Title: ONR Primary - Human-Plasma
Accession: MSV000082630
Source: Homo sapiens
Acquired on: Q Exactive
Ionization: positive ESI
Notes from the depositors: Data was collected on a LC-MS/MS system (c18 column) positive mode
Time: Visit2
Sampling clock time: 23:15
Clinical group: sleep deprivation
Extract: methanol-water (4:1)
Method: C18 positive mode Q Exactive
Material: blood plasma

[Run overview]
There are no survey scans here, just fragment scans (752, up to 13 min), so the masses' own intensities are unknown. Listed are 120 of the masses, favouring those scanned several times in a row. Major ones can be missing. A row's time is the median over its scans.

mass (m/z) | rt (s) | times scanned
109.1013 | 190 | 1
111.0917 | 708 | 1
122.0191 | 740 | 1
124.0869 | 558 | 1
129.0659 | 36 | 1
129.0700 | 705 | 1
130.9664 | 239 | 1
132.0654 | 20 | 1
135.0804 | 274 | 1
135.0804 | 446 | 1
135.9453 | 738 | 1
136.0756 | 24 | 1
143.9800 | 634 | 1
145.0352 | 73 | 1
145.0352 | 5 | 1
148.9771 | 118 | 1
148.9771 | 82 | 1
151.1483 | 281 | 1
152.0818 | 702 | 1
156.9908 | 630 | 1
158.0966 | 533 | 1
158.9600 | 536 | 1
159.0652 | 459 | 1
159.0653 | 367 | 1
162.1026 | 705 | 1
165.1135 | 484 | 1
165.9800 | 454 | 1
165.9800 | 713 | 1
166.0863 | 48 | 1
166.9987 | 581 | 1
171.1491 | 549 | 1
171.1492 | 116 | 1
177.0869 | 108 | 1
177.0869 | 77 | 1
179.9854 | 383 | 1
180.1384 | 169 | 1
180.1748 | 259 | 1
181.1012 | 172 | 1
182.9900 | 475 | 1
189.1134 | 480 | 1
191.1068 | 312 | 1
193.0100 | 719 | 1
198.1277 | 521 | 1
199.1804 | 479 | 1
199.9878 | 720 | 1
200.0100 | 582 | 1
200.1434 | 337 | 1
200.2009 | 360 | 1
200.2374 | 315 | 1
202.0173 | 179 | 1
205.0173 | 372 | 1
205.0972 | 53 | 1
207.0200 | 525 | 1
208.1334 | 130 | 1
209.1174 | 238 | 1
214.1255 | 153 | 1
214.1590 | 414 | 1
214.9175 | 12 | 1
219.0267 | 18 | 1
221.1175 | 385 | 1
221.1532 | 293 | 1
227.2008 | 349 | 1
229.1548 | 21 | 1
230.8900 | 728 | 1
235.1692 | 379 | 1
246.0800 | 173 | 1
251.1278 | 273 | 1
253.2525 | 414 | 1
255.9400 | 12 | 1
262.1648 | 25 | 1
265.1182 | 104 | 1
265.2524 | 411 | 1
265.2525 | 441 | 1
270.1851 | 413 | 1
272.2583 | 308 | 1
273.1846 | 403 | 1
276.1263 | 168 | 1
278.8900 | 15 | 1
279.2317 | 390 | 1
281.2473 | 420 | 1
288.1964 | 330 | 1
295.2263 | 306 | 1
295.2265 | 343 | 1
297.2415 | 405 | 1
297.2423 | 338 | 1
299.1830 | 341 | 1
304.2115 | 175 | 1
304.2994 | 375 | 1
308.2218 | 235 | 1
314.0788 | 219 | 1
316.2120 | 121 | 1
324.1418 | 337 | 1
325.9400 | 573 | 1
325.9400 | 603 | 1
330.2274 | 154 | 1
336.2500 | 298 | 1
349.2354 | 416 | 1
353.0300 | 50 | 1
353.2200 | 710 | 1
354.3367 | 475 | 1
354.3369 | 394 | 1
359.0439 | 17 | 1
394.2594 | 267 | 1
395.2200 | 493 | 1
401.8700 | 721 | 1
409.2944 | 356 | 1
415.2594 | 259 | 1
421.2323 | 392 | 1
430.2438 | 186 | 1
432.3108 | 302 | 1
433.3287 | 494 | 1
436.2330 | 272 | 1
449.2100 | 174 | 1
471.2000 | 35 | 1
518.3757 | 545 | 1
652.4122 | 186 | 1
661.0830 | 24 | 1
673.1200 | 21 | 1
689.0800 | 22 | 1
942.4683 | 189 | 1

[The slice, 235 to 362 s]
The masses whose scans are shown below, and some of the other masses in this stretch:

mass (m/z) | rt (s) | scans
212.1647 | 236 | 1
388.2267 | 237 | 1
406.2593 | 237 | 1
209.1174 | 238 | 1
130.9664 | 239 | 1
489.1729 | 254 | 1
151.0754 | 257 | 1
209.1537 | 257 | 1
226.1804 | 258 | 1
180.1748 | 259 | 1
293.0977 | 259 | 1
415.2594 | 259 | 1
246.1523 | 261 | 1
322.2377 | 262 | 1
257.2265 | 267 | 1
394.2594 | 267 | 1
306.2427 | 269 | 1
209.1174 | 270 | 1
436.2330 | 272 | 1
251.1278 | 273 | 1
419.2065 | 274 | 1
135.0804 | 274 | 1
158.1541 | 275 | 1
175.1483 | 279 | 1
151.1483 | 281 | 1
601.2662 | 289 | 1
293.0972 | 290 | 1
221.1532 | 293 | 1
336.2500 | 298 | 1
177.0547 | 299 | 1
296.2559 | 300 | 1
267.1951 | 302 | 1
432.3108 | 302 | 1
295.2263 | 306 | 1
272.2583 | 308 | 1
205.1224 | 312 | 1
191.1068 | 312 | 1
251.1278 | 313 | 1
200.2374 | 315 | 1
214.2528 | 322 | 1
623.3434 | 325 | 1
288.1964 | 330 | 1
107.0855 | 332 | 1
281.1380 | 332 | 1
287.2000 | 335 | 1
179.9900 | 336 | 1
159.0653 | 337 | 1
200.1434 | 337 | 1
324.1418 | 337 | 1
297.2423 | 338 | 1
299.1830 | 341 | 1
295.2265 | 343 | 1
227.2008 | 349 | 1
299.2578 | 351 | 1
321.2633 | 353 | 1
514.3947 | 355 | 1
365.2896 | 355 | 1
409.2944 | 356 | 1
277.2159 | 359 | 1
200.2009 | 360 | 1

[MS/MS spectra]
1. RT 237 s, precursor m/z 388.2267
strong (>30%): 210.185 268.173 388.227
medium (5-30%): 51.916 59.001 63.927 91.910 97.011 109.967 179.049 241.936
Candidate ion formulas, none certain: C18H34N3O4S+, score 0.09.

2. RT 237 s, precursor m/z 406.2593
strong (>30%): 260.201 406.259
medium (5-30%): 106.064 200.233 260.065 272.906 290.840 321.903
Neutral losses: C6H10O4 to 260.201. Best ion formula, uncertain: C23H36NO5+. A better scan would help confirm this. Estimated probability 0.74.

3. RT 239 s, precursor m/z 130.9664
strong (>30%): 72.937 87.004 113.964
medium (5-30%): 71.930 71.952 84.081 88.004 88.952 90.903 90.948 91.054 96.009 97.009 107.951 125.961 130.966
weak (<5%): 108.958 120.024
Likely inorganic or metal-containing ion. Estimated probability 0.80.

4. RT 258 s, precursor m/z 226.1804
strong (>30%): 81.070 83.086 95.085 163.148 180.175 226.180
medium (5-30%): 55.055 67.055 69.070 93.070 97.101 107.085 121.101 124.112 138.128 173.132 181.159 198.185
Fragments: 180.175 C12H22N+, 163.148 C12H19+, 81.070 C6H9+. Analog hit: FA 13:1;O2 | [M+H-H2O]+ | delta -0.9840 | +HN -O. That gives C13H24NO2+. Probably O replaced by NH (such as acid to amide); the site is not known. The formula is firmer than the structure.

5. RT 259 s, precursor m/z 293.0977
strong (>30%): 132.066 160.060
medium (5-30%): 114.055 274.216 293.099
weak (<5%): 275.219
[M+H]+ of EDTA (C10H16N2O8); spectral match. O=C(O)CN(CCN(CC(=O)O)CC(=O)O)CC(=O)O. Belongs to Organic acids and derivatives > Carboxylic acids and derivatives.

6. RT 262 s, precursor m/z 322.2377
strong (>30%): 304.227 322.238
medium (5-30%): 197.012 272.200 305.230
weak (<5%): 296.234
Likely formula C19H31NO3 ([M+H]+, ion C19H32NO3+). Estimated probability 0.98.

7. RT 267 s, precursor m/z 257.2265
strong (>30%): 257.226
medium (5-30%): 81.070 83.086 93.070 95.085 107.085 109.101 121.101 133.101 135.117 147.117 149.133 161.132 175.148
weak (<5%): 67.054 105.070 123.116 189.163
The ion is C19H29+. Estimated probability 1.00. Likely class: Steroids and steroid derivatives.
Ranked candidates: Androstane-3,17-diol, CC12CCC3C(CCC4CC(O)CCC43C)C1CCC2O as [M+H-2H2O]+, p=0.17; CC12CCCC1C1CC=C3CC(O)CCC3(C)C1CC2 as [M+H-H2O]+, p=0.09; CC12CCCC=C1CCC1C2CCC2(C)C(O)CCC12 as [M+H-H2O]+, p=0.09; something else, p=0.65

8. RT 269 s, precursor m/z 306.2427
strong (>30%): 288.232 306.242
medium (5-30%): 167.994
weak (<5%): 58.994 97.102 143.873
The ion is C19H32NO2+. Estimated probability 0.99.

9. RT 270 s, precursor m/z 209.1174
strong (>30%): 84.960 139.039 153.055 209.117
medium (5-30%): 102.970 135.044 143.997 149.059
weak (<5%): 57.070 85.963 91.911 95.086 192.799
Assigned product ions: 153.055 C8H9O3+, 149.059 C9H9O2+, 139.039 C7H7O3+, 135.044 C8H7O2+, 95.086 C7H11+, 57.070 C4H9+. The ion is C12H17O3+. Estimated probability 1.00.
Ranked candidates for C12H16O3 [M+H]+: 1-(2,4-dihydroxyphenyl)-3-methylpentan-1-one, CCC(C)CC(=O)c1ccc(O)cc1O, p=0.10; 1-(2,4-dihydroxyphenyl)-3,3-dimethylbutan-1-one, CC(C)(C)CC(=O)c1ccc(O)cc1O, p=0.03; something else, p=0.87

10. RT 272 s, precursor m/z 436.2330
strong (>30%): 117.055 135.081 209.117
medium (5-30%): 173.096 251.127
Likely formula C23H30O7 ([M+NH4]+, ion C23H34NO7+). Estimated probability 1.00. Likely class: Benzene and substituted derivatives.
Ranked candidates for C23H30O7 [M+NH4]+: CC(=O)OCC(O)COc1ccc(C(C)(C)c2ccc(OCC(O)CO)cc2)cc1 (in silico), p=0.20; CC(=O)OC(CO)COc1ccc(C(C)(C)c2ccc(OCC(O)CO)cc2)cc1 (in silico), p=0.04; something else, p=0.76

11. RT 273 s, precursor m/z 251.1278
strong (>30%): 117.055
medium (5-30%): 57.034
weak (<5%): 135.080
Fragments: 135.080 C9H11O+, 117.055 C5H9O3+, 57.034 C3H5O+. The ion is C14H19O4+. Estimated probability 0.98.
Ranked candidates for C14H18O4 [M+H]+: (2-benzyl-2-methyl-1,3-dioxolan-4-yl)methyl acetate, CC(=O)OCC1COC(C)(Cc2ccccc2)O1, p=0.10; [2-(1-phenylethyl)-1,3-dioxolan-4-yl]methyl acetate, CC(=O)OCC1COC(C(C)c2ccccc2)O1, p=0.07; something else, p=0.83

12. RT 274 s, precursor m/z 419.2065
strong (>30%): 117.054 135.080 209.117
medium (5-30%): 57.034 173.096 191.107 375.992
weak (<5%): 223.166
Comes out with scan 10, and together they fit one molecule, C23H30O7, as [M+NH4]+ there and [M+H]+ here. So this ion is probably C23H31O7+.
Ranked candidates for C23H30O7 [M+H]+: CC(=O)OCC(O)COc1ccc(C(C)(C)c2ccc(OCC(O)CO)cc2)cc1 (in silico), p=0.14; CC(=O)OC(CO)COc1ccc(C(C)(C)c2ccc(OCC(O)CO)cc2)cc1 (in silico), p=0.05; something else, p=0.81

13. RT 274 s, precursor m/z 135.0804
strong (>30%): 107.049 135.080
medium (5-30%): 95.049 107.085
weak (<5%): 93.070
The ion is C9H11O+. Estimated probability 1.00. Likely class: Phenol ethers.

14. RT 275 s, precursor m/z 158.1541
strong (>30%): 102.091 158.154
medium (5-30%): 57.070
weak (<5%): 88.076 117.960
Peaks explained: 102.091 C5H12NO+, 88.076 C4H10NO+, 57.070 C4H9+. Likely formula C9H19NO ([M+H]+, ion C9H20NO+). Estimated probability 0.98.

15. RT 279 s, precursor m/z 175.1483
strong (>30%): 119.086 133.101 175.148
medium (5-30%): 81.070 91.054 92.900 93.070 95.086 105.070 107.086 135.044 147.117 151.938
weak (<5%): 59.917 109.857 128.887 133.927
The ion is C13H19+. Estimated probability 1.00.

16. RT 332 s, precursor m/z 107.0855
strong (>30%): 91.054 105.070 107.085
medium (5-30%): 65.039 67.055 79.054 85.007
The ion is C8H11+. Estimated probability 1.00.

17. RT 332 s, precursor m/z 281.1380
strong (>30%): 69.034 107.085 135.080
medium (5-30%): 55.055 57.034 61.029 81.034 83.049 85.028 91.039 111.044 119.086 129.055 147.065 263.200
The ion is C15H21O5+. Estimated probability 1.00.
Ranked candidates for C15H22O6 [M+H-H2O]+: Cc1ccc(C2OC(CO)C(O)C(C(O)CO)O2)cc1C, p=0.27; Cc1ccc(C2OCC(O)C(C(O)C(O)CO)O2)cc1C, p=0.09; Cc1ccc(C2OCC(O)C(C(O)C(O)CO)O2)c(C)c1, p=0.07; something else, p=0.57

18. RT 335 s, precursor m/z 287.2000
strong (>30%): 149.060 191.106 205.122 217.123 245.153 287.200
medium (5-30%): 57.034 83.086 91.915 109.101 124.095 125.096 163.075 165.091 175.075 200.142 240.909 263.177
Fragment formulas: 245.153 C16H21O2+, 205.122 C13H17O2+, 191.106 C12H15O2+, 149.060 C9H9O2+, 109.101 C8H13+, 83.086 C6H11+. The ion is C19H27O2+. Estimated probability 0.99. Likely class: Prenol lipids.

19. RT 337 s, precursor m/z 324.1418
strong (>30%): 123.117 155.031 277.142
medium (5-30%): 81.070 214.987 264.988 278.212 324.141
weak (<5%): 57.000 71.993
Likely formula C14H23NO6 ([M+Na]+, ion C14H23NNaO6+). Estimated probability 0.94. Likely class: Fatty Acyls.

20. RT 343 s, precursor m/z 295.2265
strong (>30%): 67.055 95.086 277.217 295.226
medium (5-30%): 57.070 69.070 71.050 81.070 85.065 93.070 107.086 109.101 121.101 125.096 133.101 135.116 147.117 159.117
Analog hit: 8-hydroxy-8-(3-octyloxiran-2-yl)octanoic acid | CCCCCCCCC1OC1C(O)CCCCCCC(=O)O | [M+H-2H2O]+ | delta +15.9949 | +O. Ion formula C18H31O3+. The formula is firmer than the structure.

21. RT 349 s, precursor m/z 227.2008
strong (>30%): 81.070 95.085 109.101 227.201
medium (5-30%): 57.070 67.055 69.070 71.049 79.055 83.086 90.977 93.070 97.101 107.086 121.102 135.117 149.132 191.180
Assigned product ions: 191.180 C14H23+, 109.101 C8H13+, 95.085 C7H11+, 81.070 C6H9+. Likely formula C14H26O2 ([M+H]+, ion C14H27O2+). Estimated probability 0.90.
Ranked candidates for C14H26O2 [M+H]+: oxacyclopentadecan-8-one, O=C1CCCCCCCOCCCCCC1, p=0.06; 14-hydroxytetradec-9-en-2-one, CC(=O)CCCCCCC=CCCCCO, p=0.05; tetradeca-5,9-diene-1,14-diol, OCCCCC=CCCC=CCCCCO, p=0.04; something else, p=0.85

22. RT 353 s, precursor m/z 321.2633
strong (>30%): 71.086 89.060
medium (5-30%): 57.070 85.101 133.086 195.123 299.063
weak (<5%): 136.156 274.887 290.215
Fragments: 85.101 C6H13+, 71.086 C5H11+, 57.070 C4H9+. Likely formula C17H36O5 ([M+H]+, ion C17H37O5+). Estimated probability 0.98. Likely class: Organooxygen compounds.

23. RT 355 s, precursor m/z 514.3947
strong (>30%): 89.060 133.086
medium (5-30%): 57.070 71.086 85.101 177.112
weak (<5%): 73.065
Assigned ions: 133.086 C6H13O3+, 89.060 C4H9O2+, 71.086 C5H11+. Likely formula C25H52O9 ([M+NH4]+, ion C25H56NO9+). Estimated probability 0.96. Likely class: Organooxygen compounds.
Ranked candidates for C25H52O9 [M+NH4]+: CCCCCCCCCOCCOCCOCCOCCOCCOCCOCCOCCO, p=0.46; CC(C)CCCCCCOCCOCCOCCOCCOCCOCCOCCOCCO (in silico), p=0.03; something else, p=0.51

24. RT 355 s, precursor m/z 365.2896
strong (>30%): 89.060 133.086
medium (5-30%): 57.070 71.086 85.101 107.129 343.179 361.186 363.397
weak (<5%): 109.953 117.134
Likely formula C19H40O6 ([M+H]+, ion C19H41O6+). Estimated probability 0.96. Likely class: Organooxygen compounds.

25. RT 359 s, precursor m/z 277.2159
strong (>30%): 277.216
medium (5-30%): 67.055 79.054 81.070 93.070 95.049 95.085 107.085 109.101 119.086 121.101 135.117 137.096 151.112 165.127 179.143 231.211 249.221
The ion is C18H29O2+. Estimated probability 1.00.

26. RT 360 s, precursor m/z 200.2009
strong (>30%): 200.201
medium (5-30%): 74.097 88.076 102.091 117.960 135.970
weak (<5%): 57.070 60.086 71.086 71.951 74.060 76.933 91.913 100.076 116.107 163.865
Likely formula C12H25NO ([M+H]+, ion C12H26NO+). Estimated probability 1.00. Likely class: Fatty Acyls.
Ranked candidates for C12H25NO [M+H]+: N,N-diethyloctanamide, CCCCCCCC(=O)N(CC)CC, p=0.09; Dodecanamide, CCCCCCCCCCCC(N)=O, p=0.07; something else, p=0.84

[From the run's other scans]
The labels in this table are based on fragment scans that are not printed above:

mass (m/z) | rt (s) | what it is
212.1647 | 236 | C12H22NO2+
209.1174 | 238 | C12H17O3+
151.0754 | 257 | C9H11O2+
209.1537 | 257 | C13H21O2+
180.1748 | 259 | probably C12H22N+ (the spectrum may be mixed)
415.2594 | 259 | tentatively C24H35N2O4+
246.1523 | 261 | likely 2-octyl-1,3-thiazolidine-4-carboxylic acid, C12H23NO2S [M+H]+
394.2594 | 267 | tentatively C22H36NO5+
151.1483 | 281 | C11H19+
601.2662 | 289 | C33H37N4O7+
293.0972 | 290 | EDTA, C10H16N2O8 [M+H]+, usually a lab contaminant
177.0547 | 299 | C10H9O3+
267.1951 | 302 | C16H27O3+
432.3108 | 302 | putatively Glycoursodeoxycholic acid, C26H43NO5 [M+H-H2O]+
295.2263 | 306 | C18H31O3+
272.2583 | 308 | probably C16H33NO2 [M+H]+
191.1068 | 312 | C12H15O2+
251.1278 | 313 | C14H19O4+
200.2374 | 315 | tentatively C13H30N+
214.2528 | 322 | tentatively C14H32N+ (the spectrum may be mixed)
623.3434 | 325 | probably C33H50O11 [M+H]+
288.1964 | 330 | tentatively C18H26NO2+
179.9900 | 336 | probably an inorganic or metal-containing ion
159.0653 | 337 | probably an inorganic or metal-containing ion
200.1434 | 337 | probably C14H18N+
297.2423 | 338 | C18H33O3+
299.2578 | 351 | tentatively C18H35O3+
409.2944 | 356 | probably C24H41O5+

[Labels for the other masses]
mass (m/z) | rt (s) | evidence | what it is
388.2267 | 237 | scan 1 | no label
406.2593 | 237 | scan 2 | tentatively C23H36NO5+
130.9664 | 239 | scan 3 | probably an inorganic or metal-containing ion
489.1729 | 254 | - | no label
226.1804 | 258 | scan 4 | C13H24NO2+
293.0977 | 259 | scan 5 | putatively EDTA, C10H16N2O8 [M+H]+, usually a lab contaminant
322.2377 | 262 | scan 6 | probably C19H31NO3 [M+H]+
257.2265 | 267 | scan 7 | C19H29+
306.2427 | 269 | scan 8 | C19H32NO2+
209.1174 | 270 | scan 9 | C12H17O3+
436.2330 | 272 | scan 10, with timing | probably [M+NH4]+ of the molecule that gives 419.2065 (C23H30O7)
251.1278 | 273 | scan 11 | C14H19O4+
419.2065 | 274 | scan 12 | probably C23H30O7 [M+H]+
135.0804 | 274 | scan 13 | C9H11O+
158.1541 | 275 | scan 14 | probably C9H19NO [M+H]+
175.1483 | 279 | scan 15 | C13H19+
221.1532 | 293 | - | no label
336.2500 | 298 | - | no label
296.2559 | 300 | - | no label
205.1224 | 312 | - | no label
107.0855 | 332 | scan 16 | C8H11+
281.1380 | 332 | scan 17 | C15H21O5+
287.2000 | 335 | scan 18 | C19H27O2+
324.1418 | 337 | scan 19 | probably C14H23NO6 [M+Na]+
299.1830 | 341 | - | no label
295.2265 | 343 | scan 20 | C18H31O3+
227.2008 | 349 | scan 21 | probably C14H26O2 [M+H]+
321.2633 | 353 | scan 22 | probably C17H36O5 [M+H]+
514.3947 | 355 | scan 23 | probably C25H52O9 [M+NH4]+
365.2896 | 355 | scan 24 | probably C19H40O6 [M+H]+
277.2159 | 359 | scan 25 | C18H29O2+
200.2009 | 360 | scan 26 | probably C12H25NO [M+H]+

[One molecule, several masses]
- At 274 s, 2 masses probably come from one molecule, C23H30O7: 419.2065 [M+H]+ and 436.2330 [M+NH4]+.